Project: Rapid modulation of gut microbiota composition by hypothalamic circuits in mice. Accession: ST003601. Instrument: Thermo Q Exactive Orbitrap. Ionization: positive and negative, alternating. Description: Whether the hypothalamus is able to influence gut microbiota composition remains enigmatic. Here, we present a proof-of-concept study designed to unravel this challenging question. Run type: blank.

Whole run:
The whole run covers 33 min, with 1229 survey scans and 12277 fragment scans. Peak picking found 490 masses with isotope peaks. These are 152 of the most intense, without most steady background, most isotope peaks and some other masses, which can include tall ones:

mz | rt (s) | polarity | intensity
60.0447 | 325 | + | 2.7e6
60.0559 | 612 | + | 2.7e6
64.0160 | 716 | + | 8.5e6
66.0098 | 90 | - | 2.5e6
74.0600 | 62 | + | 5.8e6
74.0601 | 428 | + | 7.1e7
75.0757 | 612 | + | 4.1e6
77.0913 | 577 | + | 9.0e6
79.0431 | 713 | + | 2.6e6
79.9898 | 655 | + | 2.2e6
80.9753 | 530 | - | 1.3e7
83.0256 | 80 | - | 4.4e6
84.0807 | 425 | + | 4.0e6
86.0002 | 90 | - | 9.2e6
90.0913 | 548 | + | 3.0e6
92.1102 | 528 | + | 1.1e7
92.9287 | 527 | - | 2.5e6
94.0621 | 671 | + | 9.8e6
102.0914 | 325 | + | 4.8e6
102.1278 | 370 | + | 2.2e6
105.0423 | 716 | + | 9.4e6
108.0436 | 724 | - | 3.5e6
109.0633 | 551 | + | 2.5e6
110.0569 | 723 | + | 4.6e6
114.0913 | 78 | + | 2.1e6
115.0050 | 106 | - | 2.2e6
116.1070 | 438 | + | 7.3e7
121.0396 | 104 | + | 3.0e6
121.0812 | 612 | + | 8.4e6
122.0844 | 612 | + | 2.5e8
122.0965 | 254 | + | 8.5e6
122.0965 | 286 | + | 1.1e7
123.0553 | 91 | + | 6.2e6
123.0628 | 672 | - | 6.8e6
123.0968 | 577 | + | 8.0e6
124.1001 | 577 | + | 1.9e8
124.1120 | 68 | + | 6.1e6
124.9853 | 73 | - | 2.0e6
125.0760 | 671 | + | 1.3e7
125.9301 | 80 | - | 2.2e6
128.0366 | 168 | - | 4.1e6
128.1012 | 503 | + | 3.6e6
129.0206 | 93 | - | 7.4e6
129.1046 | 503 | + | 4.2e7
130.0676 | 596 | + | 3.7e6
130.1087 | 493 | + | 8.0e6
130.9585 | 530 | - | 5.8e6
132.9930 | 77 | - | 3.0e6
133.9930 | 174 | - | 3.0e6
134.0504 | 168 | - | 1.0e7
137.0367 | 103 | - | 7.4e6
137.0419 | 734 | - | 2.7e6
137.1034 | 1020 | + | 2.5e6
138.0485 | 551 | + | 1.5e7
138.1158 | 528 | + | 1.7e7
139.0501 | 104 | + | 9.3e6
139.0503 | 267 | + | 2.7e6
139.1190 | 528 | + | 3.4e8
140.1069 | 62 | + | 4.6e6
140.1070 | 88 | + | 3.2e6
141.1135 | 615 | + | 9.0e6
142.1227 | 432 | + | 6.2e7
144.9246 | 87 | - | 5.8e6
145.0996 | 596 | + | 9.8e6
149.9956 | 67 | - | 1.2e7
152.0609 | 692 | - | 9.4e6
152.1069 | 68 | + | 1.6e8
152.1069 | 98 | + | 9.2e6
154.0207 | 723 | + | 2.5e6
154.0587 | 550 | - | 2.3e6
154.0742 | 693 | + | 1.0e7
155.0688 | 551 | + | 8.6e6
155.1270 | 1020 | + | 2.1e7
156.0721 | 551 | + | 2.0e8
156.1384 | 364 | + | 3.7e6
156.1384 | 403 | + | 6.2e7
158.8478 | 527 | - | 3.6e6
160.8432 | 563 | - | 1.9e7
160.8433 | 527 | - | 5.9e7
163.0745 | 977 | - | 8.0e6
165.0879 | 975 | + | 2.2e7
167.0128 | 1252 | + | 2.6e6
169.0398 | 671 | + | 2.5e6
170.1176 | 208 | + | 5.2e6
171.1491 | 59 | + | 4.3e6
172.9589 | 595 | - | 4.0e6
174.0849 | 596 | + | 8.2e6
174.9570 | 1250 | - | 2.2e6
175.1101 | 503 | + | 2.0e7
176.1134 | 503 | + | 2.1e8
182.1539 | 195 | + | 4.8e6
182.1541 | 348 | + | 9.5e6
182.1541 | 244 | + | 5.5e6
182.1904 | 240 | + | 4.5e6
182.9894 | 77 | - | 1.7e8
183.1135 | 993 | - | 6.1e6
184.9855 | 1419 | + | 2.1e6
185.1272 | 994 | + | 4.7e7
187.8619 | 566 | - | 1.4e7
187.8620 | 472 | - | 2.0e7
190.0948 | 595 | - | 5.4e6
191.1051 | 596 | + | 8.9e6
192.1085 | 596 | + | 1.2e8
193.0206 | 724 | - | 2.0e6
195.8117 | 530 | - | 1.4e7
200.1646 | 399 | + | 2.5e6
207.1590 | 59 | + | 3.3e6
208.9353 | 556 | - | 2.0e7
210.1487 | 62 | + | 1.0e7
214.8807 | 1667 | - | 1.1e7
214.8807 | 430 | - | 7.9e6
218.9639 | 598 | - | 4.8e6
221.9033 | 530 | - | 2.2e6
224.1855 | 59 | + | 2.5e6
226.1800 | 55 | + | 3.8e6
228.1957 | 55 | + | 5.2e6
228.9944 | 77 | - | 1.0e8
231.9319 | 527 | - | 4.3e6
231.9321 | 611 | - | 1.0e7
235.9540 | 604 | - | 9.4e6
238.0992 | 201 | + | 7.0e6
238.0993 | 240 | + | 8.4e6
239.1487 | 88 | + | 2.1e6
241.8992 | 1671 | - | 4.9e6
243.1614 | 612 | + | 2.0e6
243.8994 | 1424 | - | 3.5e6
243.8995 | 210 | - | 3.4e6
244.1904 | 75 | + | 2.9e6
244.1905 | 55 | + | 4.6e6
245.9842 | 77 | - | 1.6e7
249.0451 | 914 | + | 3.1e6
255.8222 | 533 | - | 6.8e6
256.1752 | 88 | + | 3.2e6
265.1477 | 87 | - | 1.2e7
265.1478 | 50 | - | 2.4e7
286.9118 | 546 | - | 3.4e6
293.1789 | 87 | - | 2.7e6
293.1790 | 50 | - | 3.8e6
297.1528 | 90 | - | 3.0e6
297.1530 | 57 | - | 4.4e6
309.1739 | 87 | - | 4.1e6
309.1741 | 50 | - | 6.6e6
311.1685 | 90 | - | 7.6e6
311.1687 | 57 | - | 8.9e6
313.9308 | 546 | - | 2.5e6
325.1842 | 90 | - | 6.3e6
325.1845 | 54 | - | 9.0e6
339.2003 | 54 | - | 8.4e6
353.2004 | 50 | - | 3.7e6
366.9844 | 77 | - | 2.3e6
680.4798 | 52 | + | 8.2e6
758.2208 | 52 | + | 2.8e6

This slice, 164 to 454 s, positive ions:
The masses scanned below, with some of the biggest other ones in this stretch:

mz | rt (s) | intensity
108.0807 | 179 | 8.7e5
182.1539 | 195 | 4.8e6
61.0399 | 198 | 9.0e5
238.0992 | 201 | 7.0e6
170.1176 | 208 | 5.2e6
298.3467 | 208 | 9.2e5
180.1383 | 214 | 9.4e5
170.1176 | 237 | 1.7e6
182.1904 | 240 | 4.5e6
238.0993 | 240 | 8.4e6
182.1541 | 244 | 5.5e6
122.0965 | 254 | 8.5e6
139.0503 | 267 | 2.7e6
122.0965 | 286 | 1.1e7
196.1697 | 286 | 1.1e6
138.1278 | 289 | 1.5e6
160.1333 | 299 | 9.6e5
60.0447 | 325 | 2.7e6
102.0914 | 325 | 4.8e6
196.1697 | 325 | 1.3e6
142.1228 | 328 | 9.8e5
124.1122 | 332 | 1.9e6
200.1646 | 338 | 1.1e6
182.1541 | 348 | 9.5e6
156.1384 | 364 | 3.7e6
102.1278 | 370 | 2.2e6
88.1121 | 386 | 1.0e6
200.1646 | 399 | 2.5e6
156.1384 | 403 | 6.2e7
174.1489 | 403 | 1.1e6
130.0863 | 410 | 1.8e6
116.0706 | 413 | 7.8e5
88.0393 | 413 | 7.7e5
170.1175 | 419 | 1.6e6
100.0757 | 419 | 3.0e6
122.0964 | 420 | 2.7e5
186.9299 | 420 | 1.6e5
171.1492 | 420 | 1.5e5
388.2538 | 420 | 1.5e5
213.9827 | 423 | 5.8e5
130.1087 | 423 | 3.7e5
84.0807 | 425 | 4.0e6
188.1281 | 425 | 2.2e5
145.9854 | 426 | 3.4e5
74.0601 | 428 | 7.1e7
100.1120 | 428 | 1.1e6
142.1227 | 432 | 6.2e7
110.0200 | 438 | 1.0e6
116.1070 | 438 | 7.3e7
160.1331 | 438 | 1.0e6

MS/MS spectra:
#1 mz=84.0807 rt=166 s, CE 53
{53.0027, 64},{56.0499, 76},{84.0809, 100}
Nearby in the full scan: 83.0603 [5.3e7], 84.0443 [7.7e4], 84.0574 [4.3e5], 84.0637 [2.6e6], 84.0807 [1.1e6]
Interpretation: The ion is C5H10N+. (p = 1.00).
Annotated peaks: 56.0499: C3H6N+ | 84.0809: C5H10N+ (precursor)
Chance of each structure for C5H11NO [M+H-H2O]+: Isovaleramide, CC(C)CC(N)=O: 0.20 | N-Butylformamide, CCCCNC=O: 0.05 | other: 0.75

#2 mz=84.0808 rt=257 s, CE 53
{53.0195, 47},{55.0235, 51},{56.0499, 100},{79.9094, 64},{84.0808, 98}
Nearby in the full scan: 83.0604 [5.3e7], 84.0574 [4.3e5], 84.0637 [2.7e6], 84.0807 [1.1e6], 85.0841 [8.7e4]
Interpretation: Likely formula C5H9N ([M+H]+, ion C5H10N+). The spectrum may be mixed.

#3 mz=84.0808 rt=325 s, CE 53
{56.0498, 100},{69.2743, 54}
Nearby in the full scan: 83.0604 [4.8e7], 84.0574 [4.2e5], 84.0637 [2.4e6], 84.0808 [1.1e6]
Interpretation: The ion is C5H10N+. A better scan would help confirm this. (p = 0.98) The spectrum may be mixed.
Annotated peaks: 56.0498: C3H6N+
Chance of each structure for C5H9N [M+H]+: Pentanenitrile, CCCCC#N: 0.13 | 2-Methylbutyronitrile, CCC(C)C#N: 0.04 | other: 0.83

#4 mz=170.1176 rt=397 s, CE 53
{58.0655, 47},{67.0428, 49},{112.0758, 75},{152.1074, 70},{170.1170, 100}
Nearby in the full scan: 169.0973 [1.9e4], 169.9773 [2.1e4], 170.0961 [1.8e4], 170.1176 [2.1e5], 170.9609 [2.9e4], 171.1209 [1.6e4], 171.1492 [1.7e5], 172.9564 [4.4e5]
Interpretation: The ion is C9H16NO2+. (p = 0.98).
Annotated peaks: 58.0655: C3H8N+ | 112.0758: C6H10NO+ | 152.1074: C9H14NO+ | 170.1170: C9H16NO2+ (precursor)

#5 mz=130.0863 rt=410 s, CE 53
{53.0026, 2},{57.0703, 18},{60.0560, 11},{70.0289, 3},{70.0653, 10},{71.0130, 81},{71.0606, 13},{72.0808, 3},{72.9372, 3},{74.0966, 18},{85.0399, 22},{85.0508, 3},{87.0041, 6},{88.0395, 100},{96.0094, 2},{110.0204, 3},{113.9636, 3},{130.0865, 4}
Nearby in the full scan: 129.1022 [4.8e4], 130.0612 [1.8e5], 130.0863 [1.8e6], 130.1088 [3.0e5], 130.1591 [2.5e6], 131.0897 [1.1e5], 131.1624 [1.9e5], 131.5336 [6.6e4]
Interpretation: Likely formula C6H11NO2 ([M+H]+, ion C6H12NO2+). (p = 0.93).
Annotated peaks: 57.0703: C4H9+ | 70.0653: C4H8N+ | 71.0130: C3H3O2+ | 74.0966: C4H12N+ | 88.0395: C3H6NO2+ | 130.0865: C6H12NO2+ (precursor)
Chance of each structure for C6H11NO2 [M+H]+: CC(C)NC(=O)C=CO (in silico): 0.09 | 3-propoxyprop-2-enamide, CCCOC=CC(N)=O: 0.03 | 3-hydroxy-N-propylprop-2-enamide, CCCNC(=O)C=CO: 0.03 | other: 0.85

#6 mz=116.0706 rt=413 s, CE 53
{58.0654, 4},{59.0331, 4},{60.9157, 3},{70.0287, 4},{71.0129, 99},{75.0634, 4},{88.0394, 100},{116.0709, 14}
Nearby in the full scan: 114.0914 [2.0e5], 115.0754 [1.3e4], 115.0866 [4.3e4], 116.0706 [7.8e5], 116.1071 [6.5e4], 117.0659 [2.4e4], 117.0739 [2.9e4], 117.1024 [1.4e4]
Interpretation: Likely formula C5H9NO2 ([M+H]+, ion C5H10NO2+). (p = 0.90).
Annotated peaks: 58.0654: C3H8N+ | 71.0129: C3H3O2+ | 88.0394: C3H6NO2+ | 116.0709: C5H10NO2+ (precursor)
Chance of each structure for C5H9NO2 [M+H]+: 3-ethoxyprop-2-enamide, CCOC=CC(N)=O: 0.10 | other: 0.90

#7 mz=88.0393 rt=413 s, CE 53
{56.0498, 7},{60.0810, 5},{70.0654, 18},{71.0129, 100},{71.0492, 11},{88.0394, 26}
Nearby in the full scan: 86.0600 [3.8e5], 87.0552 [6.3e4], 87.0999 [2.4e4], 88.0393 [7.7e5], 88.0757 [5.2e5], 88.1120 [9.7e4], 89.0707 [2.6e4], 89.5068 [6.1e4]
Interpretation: The ion is C3H6NO2+. (p = 1.00).
Annotated peaks: 71.0129: C3H3O2+ | 88.0394: C3H6NO2+ (precursor)

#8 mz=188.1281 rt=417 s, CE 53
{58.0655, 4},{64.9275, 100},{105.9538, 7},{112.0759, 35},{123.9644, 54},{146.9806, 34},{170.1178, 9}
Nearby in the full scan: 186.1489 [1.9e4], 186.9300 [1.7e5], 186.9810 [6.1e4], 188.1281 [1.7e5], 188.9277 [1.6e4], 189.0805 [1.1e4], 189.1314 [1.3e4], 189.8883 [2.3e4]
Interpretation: The ion is C9H18NO3+. Another ion of the same compound would help confirm this. Much of the strong signal is not assigned to this ion.

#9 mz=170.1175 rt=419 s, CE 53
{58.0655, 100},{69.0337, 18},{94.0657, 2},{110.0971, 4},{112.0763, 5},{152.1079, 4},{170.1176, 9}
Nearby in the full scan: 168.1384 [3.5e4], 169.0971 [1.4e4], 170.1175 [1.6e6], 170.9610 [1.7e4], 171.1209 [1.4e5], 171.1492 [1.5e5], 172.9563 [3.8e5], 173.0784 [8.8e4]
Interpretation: Likely formula C9H15NO2 ([M+H]+, ion C9H16NO2+). (p = 0.71).
Annotated peaks: 58.0655: C3H8N+ | 69.0337: C4H5O+ | 110.0971: C7H12N+ | 112.0763: C6H10NO+ | 152.1079: C9H14NO+ | 170.1176: C9H16NO2+ (precursor)

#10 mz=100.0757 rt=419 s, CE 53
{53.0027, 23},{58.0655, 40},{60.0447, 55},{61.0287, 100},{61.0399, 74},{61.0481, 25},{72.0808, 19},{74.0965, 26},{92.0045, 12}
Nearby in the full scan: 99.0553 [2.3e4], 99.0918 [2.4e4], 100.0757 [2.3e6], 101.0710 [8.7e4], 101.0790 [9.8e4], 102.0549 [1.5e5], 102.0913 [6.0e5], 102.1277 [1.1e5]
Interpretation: Tentative composition C5H10NO+. Much of the strong signal is not assigned to this ion.

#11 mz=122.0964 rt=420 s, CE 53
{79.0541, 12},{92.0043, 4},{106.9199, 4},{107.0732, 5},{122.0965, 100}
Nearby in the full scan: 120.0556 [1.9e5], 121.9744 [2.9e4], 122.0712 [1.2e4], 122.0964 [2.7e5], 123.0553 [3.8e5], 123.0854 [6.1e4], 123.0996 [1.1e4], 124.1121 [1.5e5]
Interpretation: Likely formula C8H11N ([M+H]+, ion C8H12N+). (p = 0.81).
Annotated peaks: 79.0541: C6H7+ | 107.0732: C7H9N+• | 122.0965: C8H12N+ (precursor)
Chance of each structure for C8H11N [M+H]+: 2,5-Xylidine, Cc1ccc(C)c(N)c1: 0.25 | 2,4,6-Trimethylpyridine, Cc1cc(C)nc(C)c1: 0.17 | 3,5-Xylidine, Cc1cc(C)cc(N)c1: 0.11 | 2,4-Dimethylaniline, Cc1ccc(N)c(C)c1: 0.11 | other: 0.36

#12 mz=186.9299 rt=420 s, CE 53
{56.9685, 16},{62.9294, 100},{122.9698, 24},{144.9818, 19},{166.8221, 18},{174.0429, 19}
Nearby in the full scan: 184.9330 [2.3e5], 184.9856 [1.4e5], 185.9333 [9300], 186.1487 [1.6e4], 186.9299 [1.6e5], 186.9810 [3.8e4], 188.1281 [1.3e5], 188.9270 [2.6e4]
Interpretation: Reads as inorganic or metal-containing ion. (p = 0.65)

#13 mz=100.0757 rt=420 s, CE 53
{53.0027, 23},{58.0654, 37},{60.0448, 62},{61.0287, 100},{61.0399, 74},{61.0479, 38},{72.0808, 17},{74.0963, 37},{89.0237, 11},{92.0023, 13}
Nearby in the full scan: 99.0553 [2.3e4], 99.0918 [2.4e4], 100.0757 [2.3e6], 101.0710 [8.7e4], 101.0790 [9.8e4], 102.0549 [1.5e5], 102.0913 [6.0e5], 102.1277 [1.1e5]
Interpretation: Tentative composition C5H10NO+. Much of the strong signal is not assigned to this ion.

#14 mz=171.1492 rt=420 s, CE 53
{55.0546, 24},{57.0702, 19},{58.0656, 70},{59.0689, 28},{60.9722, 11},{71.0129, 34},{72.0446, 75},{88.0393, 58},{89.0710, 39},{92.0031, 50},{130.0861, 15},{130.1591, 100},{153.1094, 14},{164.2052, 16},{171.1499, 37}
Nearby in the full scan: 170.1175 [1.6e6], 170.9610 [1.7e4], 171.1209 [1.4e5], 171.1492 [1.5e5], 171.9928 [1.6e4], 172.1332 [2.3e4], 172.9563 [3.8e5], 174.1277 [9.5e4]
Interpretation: Likely formula C9H18N2O ([M+H]+, ion C9H19N2O+). Much of the strong signal is not assigned to this ion. The spectrum may be mixed.

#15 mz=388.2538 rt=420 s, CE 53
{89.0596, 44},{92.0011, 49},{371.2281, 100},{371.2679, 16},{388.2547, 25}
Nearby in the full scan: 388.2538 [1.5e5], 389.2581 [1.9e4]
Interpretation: [M+NH4]+ of C16H34O9; best candidate, uncertain: Octaethylene glycol, OCCOCCOCCOCCOCCOCCOCCOCCO. (p = 0.65).
Annotated peaks: 89.0596: C4H9O2+ | 371.2281: C16H35O9+ | 388.2547: C16H38NO9+ (precursor)
Chance of each structure for C16H34O9 [M+NH4]+: Octaethylene glycol, OCCOCCOCCOCCOCCOCCOCCOCCO: 0.65 | other: 0.35

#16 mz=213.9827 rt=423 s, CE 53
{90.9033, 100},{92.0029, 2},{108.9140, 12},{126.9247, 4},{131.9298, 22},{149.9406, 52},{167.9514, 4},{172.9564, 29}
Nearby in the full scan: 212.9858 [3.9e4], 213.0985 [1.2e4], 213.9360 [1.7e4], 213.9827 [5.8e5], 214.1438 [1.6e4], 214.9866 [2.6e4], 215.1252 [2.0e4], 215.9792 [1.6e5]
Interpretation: Reads as inorganic or metal-containing ion. (p = 0.80)

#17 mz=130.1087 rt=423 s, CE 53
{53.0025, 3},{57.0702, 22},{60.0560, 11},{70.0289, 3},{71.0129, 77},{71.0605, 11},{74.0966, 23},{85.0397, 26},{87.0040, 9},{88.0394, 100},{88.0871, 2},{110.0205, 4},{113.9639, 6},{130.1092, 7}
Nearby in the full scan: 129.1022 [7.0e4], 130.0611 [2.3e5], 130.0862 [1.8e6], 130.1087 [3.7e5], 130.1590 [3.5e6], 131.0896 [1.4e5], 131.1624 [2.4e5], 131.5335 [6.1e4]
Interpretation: Likely formula C4H11N5 ([M+H]+, ion C4H12N5+). The spectrum may be mixed.

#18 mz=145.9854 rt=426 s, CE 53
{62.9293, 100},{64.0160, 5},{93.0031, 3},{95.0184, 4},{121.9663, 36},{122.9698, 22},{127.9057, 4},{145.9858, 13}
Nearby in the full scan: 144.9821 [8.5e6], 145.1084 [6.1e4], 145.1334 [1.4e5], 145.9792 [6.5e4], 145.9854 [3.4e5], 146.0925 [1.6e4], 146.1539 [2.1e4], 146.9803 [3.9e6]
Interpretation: Reads as inorganic or metal-containing ion. (p = 0.80)

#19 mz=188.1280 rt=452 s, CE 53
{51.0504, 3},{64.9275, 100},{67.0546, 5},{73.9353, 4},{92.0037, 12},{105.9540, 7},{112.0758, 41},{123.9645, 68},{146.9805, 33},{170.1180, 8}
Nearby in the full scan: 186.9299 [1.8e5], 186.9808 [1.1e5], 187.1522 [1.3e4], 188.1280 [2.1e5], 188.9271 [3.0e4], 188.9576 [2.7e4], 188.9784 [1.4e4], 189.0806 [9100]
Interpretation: The ion is C9H18NO3+. Another ion of the same compound would help confirm this. Much of the strong signal is not assigned to this ion.

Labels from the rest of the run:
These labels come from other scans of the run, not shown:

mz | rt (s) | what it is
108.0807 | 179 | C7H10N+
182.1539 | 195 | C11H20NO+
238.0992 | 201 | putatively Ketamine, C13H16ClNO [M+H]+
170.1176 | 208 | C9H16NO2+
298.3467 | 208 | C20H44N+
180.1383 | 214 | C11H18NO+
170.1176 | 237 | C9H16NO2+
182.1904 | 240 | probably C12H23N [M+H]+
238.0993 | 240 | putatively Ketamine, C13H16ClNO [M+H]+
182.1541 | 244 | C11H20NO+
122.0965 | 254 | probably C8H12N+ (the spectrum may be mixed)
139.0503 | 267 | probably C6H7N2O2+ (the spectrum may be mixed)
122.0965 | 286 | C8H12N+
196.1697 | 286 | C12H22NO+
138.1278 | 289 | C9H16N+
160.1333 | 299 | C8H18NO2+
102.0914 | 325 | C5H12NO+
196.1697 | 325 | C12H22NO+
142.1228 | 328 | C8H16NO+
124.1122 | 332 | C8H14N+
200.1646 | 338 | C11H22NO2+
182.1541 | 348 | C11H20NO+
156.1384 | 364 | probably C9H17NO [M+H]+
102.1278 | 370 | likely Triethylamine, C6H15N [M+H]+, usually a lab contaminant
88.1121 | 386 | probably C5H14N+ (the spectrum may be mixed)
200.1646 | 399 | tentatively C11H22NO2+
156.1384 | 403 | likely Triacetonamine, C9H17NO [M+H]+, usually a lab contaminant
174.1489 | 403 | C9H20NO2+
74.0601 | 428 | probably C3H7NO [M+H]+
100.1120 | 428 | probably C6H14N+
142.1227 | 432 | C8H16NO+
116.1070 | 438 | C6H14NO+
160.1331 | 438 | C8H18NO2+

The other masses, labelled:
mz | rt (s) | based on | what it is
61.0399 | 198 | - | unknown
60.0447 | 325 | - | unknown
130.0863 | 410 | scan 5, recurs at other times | probably C6H11NO2 [M+H]+ (perhaps background, or a peak's tail)
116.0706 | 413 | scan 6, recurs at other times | probably C5H9NO2 [M+H]+ (perhaps background, or a peak's tail)
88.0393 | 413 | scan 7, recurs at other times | C3H6NO2+ (perhaps background, or a peak's tail)
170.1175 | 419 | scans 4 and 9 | probably C9H15NO2 [M+H]+
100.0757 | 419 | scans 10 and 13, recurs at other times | tentatively C5H10NO+ (the spectrum may be mixed) (perhaps background, or a peak's tail)
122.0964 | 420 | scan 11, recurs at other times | probably C8H11N [M+H]+ (perhaps background, or a peak's tail)
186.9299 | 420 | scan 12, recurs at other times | probably an inorganic or metal-containing ion (perhaps background, or a peak's tail)
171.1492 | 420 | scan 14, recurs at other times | probably C9H18N2O [M+H]+ (the spectrum may be mixed) (perhaps background, or a peak's tail)
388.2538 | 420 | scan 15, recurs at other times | tentatively Octaethylene glycol, C16H34O9 [M+NH4]+, usually a lab contaminant (perhaps background, or a peak's tail)
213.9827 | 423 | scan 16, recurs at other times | probably an inorganic or metal-containing ion (perhaps background, or a peak's tail)
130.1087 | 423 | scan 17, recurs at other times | probably C4H11N5 [M+H]+ (the spectrum may be mixed) (perhaps background, or a peak's tail)
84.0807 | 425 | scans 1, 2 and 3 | probably C5H9N [M+H]+ (the spectrum may be mixed)
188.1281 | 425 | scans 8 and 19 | probably C9H18NO3+ (the spectrum may be mixed)
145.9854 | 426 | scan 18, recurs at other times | probably an inorganic or metal-containing ion (perhaps background, or a peak's tail)
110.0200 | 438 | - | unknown